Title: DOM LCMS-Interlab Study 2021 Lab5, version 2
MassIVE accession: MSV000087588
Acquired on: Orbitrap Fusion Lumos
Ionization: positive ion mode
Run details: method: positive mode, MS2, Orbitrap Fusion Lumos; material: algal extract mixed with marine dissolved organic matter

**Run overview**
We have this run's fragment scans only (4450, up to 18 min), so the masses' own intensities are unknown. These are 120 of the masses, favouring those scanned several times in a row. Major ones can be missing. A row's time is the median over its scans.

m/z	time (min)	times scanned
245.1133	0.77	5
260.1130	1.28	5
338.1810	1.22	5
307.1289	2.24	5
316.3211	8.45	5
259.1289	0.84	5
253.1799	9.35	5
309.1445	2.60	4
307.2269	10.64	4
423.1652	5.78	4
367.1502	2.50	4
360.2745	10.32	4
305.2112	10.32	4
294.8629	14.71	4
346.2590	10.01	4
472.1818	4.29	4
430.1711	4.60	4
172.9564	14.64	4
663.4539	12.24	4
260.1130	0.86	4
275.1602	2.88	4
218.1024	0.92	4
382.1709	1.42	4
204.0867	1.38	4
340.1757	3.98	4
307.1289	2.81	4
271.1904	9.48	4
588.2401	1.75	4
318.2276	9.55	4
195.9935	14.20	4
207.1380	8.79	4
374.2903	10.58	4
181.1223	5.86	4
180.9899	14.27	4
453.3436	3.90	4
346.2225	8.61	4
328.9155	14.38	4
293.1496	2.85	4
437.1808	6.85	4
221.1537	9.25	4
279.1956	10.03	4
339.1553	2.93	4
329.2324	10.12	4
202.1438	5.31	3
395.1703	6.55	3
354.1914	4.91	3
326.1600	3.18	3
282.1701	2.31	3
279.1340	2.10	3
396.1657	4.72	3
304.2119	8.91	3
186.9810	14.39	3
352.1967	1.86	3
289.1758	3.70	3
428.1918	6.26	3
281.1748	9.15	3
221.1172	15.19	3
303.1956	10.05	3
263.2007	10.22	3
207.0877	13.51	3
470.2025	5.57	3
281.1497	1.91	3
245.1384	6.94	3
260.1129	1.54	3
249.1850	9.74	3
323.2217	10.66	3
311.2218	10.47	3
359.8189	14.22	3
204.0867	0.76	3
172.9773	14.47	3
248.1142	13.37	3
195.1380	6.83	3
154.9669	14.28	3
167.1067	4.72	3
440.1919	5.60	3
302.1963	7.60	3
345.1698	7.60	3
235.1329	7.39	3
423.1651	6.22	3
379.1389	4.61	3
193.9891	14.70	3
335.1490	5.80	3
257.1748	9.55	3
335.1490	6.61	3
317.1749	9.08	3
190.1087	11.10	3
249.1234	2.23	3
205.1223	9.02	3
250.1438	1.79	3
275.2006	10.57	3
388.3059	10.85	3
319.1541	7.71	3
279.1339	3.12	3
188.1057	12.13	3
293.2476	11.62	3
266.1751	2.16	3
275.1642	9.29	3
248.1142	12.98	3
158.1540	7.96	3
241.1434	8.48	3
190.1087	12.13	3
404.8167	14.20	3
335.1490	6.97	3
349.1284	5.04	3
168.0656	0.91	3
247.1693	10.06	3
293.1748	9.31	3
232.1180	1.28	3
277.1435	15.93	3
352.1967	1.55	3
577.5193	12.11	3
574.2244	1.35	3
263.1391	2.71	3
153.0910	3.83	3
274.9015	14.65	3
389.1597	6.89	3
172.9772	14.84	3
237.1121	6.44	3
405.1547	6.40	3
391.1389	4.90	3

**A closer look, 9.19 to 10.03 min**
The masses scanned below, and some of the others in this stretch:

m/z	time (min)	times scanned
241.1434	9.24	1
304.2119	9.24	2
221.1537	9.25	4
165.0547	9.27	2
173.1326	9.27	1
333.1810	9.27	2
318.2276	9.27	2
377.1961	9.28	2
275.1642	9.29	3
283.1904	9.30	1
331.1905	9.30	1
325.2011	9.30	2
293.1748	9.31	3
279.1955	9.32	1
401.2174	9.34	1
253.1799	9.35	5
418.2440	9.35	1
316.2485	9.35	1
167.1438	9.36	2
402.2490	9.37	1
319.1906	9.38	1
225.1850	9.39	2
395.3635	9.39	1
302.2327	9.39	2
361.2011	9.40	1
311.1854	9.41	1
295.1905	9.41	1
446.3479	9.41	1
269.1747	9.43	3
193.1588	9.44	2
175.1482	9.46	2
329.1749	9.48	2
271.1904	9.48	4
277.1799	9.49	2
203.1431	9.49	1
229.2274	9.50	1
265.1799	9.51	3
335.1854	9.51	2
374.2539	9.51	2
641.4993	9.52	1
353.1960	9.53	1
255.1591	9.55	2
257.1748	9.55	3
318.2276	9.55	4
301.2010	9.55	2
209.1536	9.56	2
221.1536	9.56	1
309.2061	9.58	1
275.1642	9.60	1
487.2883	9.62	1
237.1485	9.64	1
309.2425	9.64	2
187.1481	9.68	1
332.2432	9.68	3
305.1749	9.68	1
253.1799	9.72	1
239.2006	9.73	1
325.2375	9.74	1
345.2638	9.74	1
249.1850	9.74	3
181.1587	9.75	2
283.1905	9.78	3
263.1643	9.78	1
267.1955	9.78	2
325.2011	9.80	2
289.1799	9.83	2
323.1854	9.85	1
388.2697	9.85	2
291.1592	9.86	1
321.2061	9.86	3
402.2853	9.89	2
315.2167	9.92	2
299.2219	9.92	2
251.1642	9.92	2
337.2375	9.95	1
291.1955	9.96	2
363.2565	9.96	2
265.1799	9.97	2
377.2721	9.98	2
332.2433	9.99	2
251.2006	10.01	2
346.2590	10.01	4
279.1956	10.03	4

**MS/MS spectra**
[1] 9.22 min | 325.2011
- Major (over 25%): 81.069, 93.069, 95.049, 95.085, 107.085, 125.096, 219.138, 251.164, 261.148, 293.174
Ion formula C18H29O5+; adduct and structure open.
Assigned peaks: 81.069: C6H9+; 93.069: C7H9+; 95.049: C6H7O+; 95.085: C7H11+; 107.085: C8H11+; 125.096: C8H13O+; 219.138: C14H19O2+; 251.164: C15H23O3+ loss of C3H6O2; 261.148: C16H21O3+; 293.174: C17H25O4+ loss of CH4O

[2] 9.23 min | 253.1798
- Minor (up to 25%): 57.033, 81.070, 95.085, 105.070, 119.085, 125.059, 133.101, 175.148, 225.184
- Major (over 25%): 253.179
Ion formula C15H25O3+; adduct and structure open.
Assigned peaks: 57.033: C3H5O+; 81.070: C6H9+; 95.085: C7H11+; 105.070: C8H9+; 119.085: C9H11+; 125.059: C7H9O2+; 133.101: C10H13+; 175.148: C13H19+ loss of C2H6O3; 225.184: C14H25O2+ loss of CO; 253.179: C15H25O3+ precursor

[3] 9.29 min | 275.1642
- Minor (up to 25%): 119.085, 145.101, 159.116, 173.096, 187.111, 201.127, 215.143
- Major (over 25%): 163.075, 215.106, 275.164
Ion formula C17H23O3+; adduct and structure open.
Assigned peaks: 119.085: C9H11+; 145.101: C11H13+; 159.116: C12H15+; 163.075: C10H11O2+; 173.096: C12H13O+; 187.111: C13H15O+ loss of C4H8O2; 201.127: C14H17O+ loss of C3H6O2; 215.106: C14H15O2+ loss of C3H8O; 215.143: C15H19O+ loss of C2H4O2; 275.164: C17H23O3+ precursor

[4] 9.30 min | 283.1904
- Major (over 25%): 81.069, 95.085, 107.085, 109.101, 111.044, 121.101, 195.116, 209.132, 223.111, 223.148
Ion formula probably C16H27O4+.
Assigned peaks: 81.069: C6H9+; 95.085: C7H11+; 107.085: C8H11+; 109.101: C8H13+; 111.044: C6H7O2+; 121.101: C9H13+; 195.116: C15H15+

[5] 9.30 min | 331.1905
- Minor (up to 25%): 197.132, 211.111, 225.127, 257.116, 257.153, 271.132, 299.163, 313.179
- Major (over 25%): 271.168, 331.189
Ion formula C20H27O4+; adduct and structure open.
Assigned peaks: 197.132: C15H17+; 211.111: C15H15O+; 225.127: C16H17O+; 257.116: C16H17O3+ loss of C4H10O; 257.153: C17H21O2+ loss of C3H6O2; 271.132: C17H19O3+ loss of C3H8O; 271.168: C18H23O2+ loss of C2H4O2; 299.163: C19H23O3+ loss of CH4O; 313.179: C20H25O3+ loss of H2O; 331.189: C20H27O4+ precursor

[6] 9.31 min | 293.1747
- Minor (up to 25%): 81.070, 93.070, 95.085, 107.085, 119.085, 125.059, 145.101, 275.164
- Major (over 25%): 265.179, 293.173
Ion formula C17H25O4+; adduct and structure open.
Assigned peaks: 81.070: C6H9+; 93.070: C7H9+; 95.085: C7H11+; 107.085: C8H11+; 119.085: C9H11+; 125.059: C7H9O2+; 145.101: C11H13+; 265.179: C16H25O3+ loss of CO; 275.164: C17H23O3+ loss of H2O; 293.173: C17H25O4+ precursor

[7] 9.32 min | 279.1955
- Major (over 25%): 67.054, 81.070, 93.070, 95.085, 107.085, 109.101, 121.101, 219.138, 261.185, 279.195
Ion formula C17H27O3+; adduct and structure open.
Assigned peaks: 67.054: C5H7+; 81.070: C6H9+; 93.070: C7H9+; 95.085: C7H11+; 107.085: C8H11+; 109.101: C8H13+; 121.101: C9H13+; 219.138: C14H19O2+ loss of C3H8O; 261.185: C17H25O2+ loss of H2O; 279.195: C17H27O3+ precursor

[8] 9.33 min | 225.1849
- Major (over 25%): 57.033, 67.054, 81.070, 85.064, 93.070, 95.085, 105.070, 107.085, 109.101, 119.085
Ion formula C14H25O2+; adduct and structure open.
Assigned peaks: 57.033: C3H5O+; 67.054: C5H7+; 81.070: C6H9+; 85.064: C5H9O+; 93.070: C7H9+; 95.085: C7H11+; 105.070: C8H9+; 107.085: C8H11+; 109.101: C8H13+; 119.085: C9H11+

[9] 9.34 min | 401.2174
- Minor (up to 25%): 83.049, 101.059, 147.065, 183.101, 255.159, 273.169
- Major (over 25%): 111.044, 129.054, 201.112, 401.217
Ion formula C20H33O8+; adduct and structure open. Likely class: Carboxylic acids and derivatives.
Assigned peaks: 83.049: C5H7O+; 101.059: C5H9O2+; 111.044: C6H7O2+; 129.054: C6H9O3+; 147.065: C6H11O4+; 183.101: C10H15O3+; 201.112: C10H17O4+; 255.159: C14H23O4+; 273.169: C14H25O5+; 401.217: C20H33O8+ precursor

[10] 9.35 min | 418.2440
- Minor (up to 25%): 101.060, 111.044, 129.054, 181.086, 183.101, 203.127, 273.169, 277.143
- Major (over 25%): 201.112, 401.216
Tentatively (AA-BD)2 cylic, O=C1CCCCC(=O)OCCCCOC(=O)CCCCC(=O)OCCCCO1 (C20H32O8, [M+NH4]+). Likely class: Carboxylic acids and derivatives.
Assigned peaks: 101.060: C5H9O2+; 111.044: C6H7O2+; 129.054: C6H9O3+; 181.086: C10H13O3+; 183.101: C10H15O3+; 201.112: C10H17O4+; 203.127: C10H19O4+; 273.169: C14H25O5+; 401.216: C20H33O8+ loss of NH3
Ranked candidates for C20H32O8 [M+NH4]+: (AA-BD)2 cylic, O=C1CCCCC(=O)OCCCCOC(=O)CCCCC(=O)OCCCCO1 (0.67); none of these (0.33)

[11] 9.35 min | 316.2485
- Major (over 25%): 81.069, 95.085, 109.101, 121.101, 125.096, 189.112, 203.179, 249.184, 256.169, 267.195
Likely formula C17H30O4 ([M+NH4]+, ion C17H34NO4+).
Assigned peaks: 81.069: C6H9+; 95.085: C7H11+; 109.101: C8H13+; 121.101: C9H13+; 125.096: C8H13O+; 189.112: C9H17O4+; 203.179: C15H23+; 249.184: C16H25O2+; 267.195: C16H27O3+

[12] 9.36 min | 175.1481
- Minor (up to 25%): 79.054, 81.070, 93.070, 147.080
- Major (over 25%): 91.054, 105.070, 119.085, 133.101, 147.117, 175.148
Ion formula C13H19+; adduct and structure open.
Assigned peaks: 79.054: C6H7+ loss of C7H12; 81.070: C6H9+ loss of C7H10; 91.054: C7H7+ loss of C6H12; 93.070: C7H9+ loss of C6H10; 105.070: C8H9+ loss of C5H10; 119.085: C9H11+ loss of C4H8; 133.101: C10H13+ loss of C3H6; 147.117: C11H15+ loss of C2H4; 175.148: C13H19+ precursor

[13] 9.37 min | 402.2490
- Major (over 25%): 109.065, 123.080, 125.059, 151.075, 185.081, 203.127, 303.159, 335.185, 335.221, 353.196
Likely formula C20H32O7 ([M+NH4]+, ion C20H36NO7+).
Assigned peaks: 109.065: C7H9O+; 123.080: C8H11O+; 125.059: C7H9O2+; 151.075: C9H11O2+; 185.081: C9H13O4+; 203.127: C10H19O4+; 303.159: C18H23O4+; 335.185: C19H27O5+; 353.196: C19H29O6+

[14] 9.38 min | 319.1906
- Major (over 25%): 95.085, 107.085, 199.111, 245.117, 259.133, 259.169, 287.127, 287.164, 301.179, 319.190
Ion formula C19H27O4+; adduct and structure open.
Assigned peaks: 95.085: C7H11+; 107.085: C8H11+; 199.111: C14H15O+; 245.117: C15H17O3+ loss of C4H10O; 259.133: C16H19O3+ loss of C3H8O; 259.169: C17H23O2+ loss of C2H4O2; 287.164: C18H23O3+ loss of CH4O; 301.179: C19H25O3+ loss of H2O; 319.190: C19H27O4+ precursor

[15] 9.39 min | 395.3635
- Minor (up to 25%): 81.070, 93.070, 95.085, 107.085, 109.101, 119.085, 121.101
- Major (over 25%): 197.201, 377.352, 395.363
Ion formula probably C24H47N2O2+.
Assigned peaks: 81.070: C6H9+; 93.070: C7H9+; 95.085: C7H11+; 107.085: C8H11+; 109.101: C8H13+; 119.085: C9H11+; 121.101: C9H13+; 197.201: C12H25N2+; 377.352: C24H45N2O+ loss of H2O; 395.363: C24H47N2O2+ precursor

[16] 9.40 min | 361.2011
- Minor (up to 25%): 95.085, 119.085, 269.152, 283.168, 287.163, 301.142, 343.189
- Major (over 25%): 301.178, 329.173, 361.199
Ion formula C21H29O5+; adduct and structure open.
Assigned peaks: 95.085: C7H11+; 119.085: C9H11+; 269.152: C18H21O2+ loss of C3H8O3; 283.168: C19H23O2+ loss of C2H6O3; 287.163: C18H23O3+ loss of C3H6O2; 301.142: C18H21O4+ loss of C3H8O; 301.178: C19H25O3+ loss of C2H4O2; 329.173: C20H25O4+ loss of CH4O; 343.189: C21H27O4+ loss of H2O; 361.199: C21H29O5+ precursor

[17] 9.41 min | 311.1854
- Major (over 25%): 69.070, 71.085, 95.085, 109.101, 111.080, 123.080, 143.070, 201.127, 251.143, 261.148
Likely formula C17H26O5 ([M+H]+, ion C17H27O5+). A better scan would help confirm this.
Assigned peaks: 69.070: C5H9+; 71.085: C5H11+; 95.085: C7H11+; 109.101: C8H13+; 111.080: C7H11O+; 123.080: C8H11O+; 143.070: C7H11O3+; 201.127: C14H17O+; 261.148: C16H21O3+

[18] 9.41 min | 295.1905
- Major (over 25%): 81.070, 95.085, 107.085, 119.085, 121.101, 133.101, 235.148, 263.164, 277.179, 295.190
Ion formula C17H27O4+; adduct and structure open.
Assigned peaks: 81.070: C6H9+; 95.085: C7H11+; 107.085: C8H11+; 119.085: C9H11+; 121.101: C9H13+; 133.101: C10H13+; 263.164: C16H23O3+ loss of CH4O; 277.179: C17H25O3+ loss of H2O; 295.190: C17H27O4+ precursor

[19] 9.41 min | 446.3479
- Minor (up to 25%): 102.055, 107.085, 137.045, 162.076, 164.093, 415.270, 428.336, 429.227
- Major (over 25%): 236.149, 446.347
[M+H]+ of LDGTS 14:0, C24H47NO6 (rule-based lipid annotation).
Assigned peaks: 102.055: C4H8NO2+; 107.085: C8H11+; 162.076: C6H12NO4+; 236.149: C10H22NO5+; 428.336: C24H46NO5+ loss of H2O; 446.347: C24H48NO6+ precursor

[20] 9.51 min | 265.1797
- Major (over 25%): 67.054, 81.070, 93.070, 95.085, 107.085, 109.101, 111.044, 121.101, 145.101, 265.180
Ion formula C16H25O3+; adduct and structure open. A better scan would help confirm this.
Assigned peaks: 67.054: C5H7+; 81.070: C6H9+; 93.070: C7H9+; 95.085: C7H11+; 107.085: C8H11+; 109.101: C8H13+; 111.044: C6H7O2+; 121.101: C9H13+; 145.101: C11H13+; 265.180: C16H25O3+ precursor

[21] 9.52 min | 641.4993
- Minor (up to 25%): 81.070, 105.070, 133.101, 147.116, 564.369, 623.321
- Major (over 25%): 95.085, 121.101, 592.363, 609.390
Likely formula C37H68O8 ([M+H]+, ion C37H69O8+). Likely class: Fatty Acyls.
Assigned peaks: 81.070: C6H9+; 95.085: C7H11+; 105.070: C8H9+; 121.101: C9H13+; 133.101: C10H13+; 147.116: C11H15+

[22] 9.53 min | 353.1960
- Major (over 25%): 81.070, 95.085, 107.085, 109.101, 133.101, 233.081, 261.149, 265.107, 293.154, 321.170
Likely formula C19H28O6 ([M+H]+, ion C19H29O6+).
Assigned peaks: 81.070: C6H9+; 95.085: C7H11+; 107.085: C8H11+; 109.101: C8H13+; 133.101: C10H13+; 261.149: C16H21O3+ loss of C3H8O3; 265.107: C14H17O5+ loss of C5H12O; 321.170: C18H25O5+ loss of CH4O

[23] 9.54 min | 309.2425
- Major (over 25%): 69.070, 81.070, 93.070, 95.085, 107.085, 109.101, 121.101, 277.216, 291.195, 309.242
Likely formula C19H32O3 ([M+H]+, ion C19H33O3+).
Assigned peaks: 69.070: C5H9+; 81.070: C6H9+; 93.070: C7H9+; 95.085: C7H11+; 107.085: C8H11+; 109.101: C8H13+; 121.101: C9H13+; 277.216: C18H29O2+ loss of CH4O; 309.242: C19H33O3+ precursor

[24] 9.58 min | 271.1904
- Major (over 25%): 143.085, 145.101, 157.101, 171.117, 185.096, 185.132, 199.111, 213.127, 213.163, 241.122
Ion formula C15H27O4+; adduct and structure open. A better scan would help confirm this.
Assigned peaks: 143.085: C11H11+; 145.101: C11H13+; 157.101: C12H13+; 171.117: C13H15+; 185.132: C14H17+

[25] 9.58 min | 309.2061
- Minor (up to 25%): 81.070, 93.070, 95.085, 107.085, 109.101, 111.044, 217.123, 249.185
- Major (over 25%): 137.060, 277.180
Likely formula C18H28O4 ([M+H]+, ion C18H29O4+).
Assigned peaks: 81.070: C6H9+; 93.070: C7H9+; 95.085: C7H11+; 107.085: C8H11+; 109.101: C8H13+; 111.044: C6H7O2+; 137.060: C8H9O2+

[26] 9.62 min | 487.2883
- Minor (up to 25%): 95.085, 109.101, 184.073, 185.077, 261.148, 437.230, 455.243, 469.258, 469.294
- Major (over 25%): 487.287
By mass alone: 109.101 C8H13+, 95.085 C7H11+.

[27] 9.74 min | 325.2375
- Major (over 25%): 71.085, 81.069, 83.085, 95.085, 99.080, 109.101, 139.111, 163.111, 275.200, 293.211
A weak lead: FA 18:3;O2 methyl ester, C19H32O4, [M+H]+.
Assigned peaks: 71.085: C5H11+; 81.069: C6H9+; 83.085: C6H11+; 95.085: C7H11+; 99.080: C6H11O+; 109.101: C8H13+; 139.111: C9H15O+; 163.111: C11H15O+; 275.200: C18H27O2+; 293.211: C18H29O3+ loss of CH4O

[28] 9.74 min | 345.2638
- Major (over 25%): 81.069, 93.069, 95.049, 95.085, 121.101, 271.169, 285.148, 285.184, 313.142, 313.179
Ion formula probably C19H37O5+. Another ion of the same compound would help confirm this.
Assigned peaks: 81.069: C6H9+; 93.069: C7H9+; 95.049: C6H7O+; 95.085: C7H11+; 121.101: C9H13+

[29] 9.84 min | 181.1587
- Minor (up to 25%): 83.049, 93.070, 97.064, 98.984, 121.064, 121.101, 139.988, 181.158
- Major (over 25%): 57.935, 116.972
Ion formula C12H21O+; adduct and structure open. Much of the strong signal is not assigned to this ion.

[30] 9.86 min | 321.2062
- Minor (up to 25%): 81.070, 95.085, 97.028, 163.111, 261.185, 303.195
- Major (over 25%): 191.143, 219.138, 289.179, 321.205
Ion formula C19H29O4+; adduct and structure open.
Assigned peaks: 81.070: C6H9+; 95.085: C7H11+; 97.028: C5H5O2+; 163.111: C11H15O+; 191.143: C13H19O+; 219.138: C14H19O2+; 261.185: C17H25O2+ loss of C2H4O2; 289.179: C18H25O3+ loss of CH4O; 303.195: C19H27O3+ loss of H2O; 321.205: C19H29O4+ precursor

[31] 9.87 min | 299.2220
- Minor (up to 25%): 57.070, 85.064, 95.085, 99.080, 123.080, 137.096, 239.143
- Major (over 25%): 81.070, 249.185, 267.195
Ion formula C17H31O4+; adduct and structure open.
Assigned peaks: 57.070: C4H9+; 81.070: C6H9+; 85.064: C5H9O+; 95.085: C7H11+; 99.080: C6H11O+; 123.080: C8H11O+; 137.096: C9H13O+; 249.185: C16H25O2+; 267.195: C16H27O3+ loss of CH4O

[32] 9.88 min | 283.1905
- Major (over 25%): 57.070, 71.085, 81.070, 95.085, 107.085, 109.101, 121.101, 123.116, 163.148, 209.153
Ion formula C16H27O4+; adduct and structure open.
Assigned peaks: 57.070: C4H9+; 71.085: C5H11+; 81.070: C6H9+; 95.085: C7H11+; 107.085: C8H11+; 109.101: C8H13+; 121.101: C9H13+; 123.116: C9H15+; 163.148: C12H19+; 209.153: C13H21O2+ loss of C3H6O2

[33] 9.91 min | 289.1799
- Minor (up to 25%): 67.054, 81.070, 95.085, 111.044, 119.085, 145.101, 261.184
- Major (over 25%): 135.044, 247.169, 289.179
Ion formula C18H25O3+; adduct and structure open.
Assigned peaks: 67.054: C5H7+; 81.070: C6H9+; 95.085: C7H11+; 111.044: C6H7O2+; 119.085: C9H11+; 135.044: C8H7O2+; 145.101: C11H13+; 247.169: C16H23O2+ loss of C2H2O; 261.184: C17H25O2+ loss of CO; 289.179: C18H25O3+ precursor

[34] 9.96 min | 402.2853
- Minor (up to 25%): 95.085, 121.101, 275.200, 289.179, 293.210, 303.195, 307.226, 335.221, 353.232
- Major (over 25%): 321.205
Likely formula C21H36O6 ([M+NH4]+, ion C21H40NO6+).
Assigned peaks: 95.085: C7H11+; 121.101: C9H13+; 275.200: C18H27O2+; 289.179: C18H25O3+; 293.210: C18H29O3+; 303.195: C19H27O3+; 321.205: C19H29O4+; 335.221: C20H31O4+; 353.232: C20H33O5+

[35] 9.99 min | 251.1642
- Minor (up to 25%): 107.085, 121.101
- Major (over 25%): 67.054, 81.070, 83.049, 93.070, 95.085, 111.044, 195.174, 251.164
Ion formula C15H23O3+; adduct and structure open.
Assigned peaks: 67.054: C5H7+; 81.070: C6H9+; 83.049: C5H7O+; 93.070: C7H9+; 95.085: C7H11+; 107.085: C8H11+; 111.044: C6H7O2+; 121.101: C9H13+; 195.174: C13H23O+ loss of C2O2; 251.164: C15H23O3+ precursor

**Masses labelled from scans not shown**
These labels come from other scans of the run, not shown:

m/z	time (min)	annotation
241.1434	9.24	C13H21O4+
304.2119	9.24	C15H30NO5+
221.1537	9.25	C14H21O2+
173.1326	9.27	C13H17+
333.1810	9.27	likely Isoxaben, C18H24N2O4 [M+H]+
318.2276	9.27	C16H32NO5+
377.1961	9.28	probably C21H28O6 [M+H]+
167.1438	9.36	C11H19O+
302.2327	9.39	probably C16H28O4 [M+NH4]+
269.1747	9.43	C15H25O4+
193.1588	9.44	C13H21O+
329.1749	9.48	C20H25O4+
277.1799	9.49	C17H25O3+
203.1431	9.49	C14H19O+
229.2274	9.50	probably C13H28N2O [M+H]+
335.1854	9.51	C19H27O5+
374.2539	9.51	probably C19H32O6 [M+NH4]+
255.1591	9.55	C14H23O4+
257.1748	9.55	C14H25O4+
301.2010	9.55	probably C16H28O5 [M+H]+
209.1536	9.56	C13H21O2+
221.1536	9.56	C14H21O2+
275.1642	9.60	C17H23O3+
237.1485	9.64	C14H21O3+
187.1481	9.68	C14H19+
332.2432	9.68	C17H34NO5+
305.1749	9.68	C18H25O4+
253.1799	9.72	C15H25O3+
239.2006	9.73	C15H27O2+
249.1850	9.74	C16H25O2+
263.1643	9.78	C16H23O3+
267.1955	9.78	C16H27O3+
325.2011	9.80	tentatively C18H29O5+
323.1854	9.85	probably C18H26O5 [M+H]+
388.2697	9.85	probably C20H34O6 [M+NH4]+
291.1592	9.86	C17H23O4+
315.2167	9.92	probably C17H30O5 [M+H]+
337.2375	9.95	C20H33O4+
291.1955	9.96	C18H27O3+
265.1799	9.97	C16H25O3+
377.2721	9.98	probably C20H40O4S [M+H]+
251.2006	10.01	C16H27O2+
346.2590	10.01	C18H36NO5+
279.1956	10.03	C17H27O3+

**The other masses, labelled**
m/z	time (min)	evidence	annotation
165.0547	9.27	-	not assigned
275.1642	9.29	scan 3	C17H23O3+
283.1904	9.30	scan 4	tentatively C16H27O4+
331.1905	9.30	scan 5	C20H27O4+
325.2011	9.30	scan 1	C18H29O5+
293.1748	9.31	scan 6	C17H25O4+
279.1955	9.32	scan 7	C17H27O3+
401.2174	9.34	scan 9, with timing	probably [M+H]+ of the molecule that gives 418.2440 (tentatively (AA-BD)2 cylic), usually a lab contaminant
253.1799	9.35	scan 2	C15H25O3+
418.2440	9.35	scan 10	tentatively (AA-BD)2 cylic, C20H32O8 [M+NH4]+, usually a lab contaminant
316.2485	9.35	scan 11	probably C17H30O4 [M+NH4]+
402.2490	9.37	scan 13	probably C20H32O7 [M+NH4]+
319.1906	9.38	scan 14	C19H27O4+
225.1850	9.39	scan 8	C14H25O2+
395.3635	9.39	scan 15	tentatively C24H47N2O2+
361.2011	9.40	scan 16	C21H29O5+
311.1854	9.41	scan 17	probably C17H26O5 [M+H]+
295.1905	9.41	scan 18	C17H27O4+
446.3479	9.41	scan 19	LDGTS 14:0, C24H47NO6 [M+H]+
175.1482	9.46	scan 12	C13H19+
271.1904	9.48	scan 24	probably C15H27O4+
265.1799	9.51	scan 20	probably C16H25O3+
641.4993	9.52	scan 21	probably C37H68O8 [M+H]+
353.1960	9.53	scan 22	probably C19H28O6 [M+H]+
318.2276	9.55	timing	probably [M+NH4]+ of the molecule that gives 301.2010 (C16H28O5)
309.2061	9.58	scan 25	probably C18H28O4 [M+H]+
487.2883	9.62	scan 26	not assigned
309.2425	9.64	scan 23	probably C19H32O3 [M+H]+
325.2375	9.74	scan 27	tentatively FA 18:3;O2 methyl ester, C19H32O4 [M+H]+
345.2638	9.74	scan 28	tentatively C19H37O5+
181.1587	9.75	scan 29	probably C12H21O+ (the spectrum may be mixed)
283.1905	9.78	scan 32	C16H27O4+
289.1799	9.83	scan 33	C18H25O3+
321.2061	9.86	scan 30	C19H29O4+
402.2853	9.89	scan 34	probably C21H36O6 [M+NH4]+
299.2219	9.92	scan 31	C17H31O4+
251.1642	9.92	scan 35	C15H23O3+, in a PEG-type series, so probably a contaminant
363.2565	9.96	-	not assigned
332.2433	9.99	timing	probably [M+NH4]+ of the molecule that gives 315.2167 (C17H30O5)

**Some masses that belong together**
- At 9.35 min, 2 masses probably come from one molecule, tentatively (AA-BD)2 cylic (C20H32O8), usually a lab contaminant: 418.2440 [M+NH4]+ and 401.2174 [M+H]+.
- At 9.55 min, 2 masses probably come from one molecule, C16H28O5: 301.2010 [M+H]+ and 318.2276 [M+NH4]+.
- At 9.92 min, 2 masses probably come from one molecule, C17H30O5: 315.2167 [M+H]+ and 332.2433 [M+NH4]+.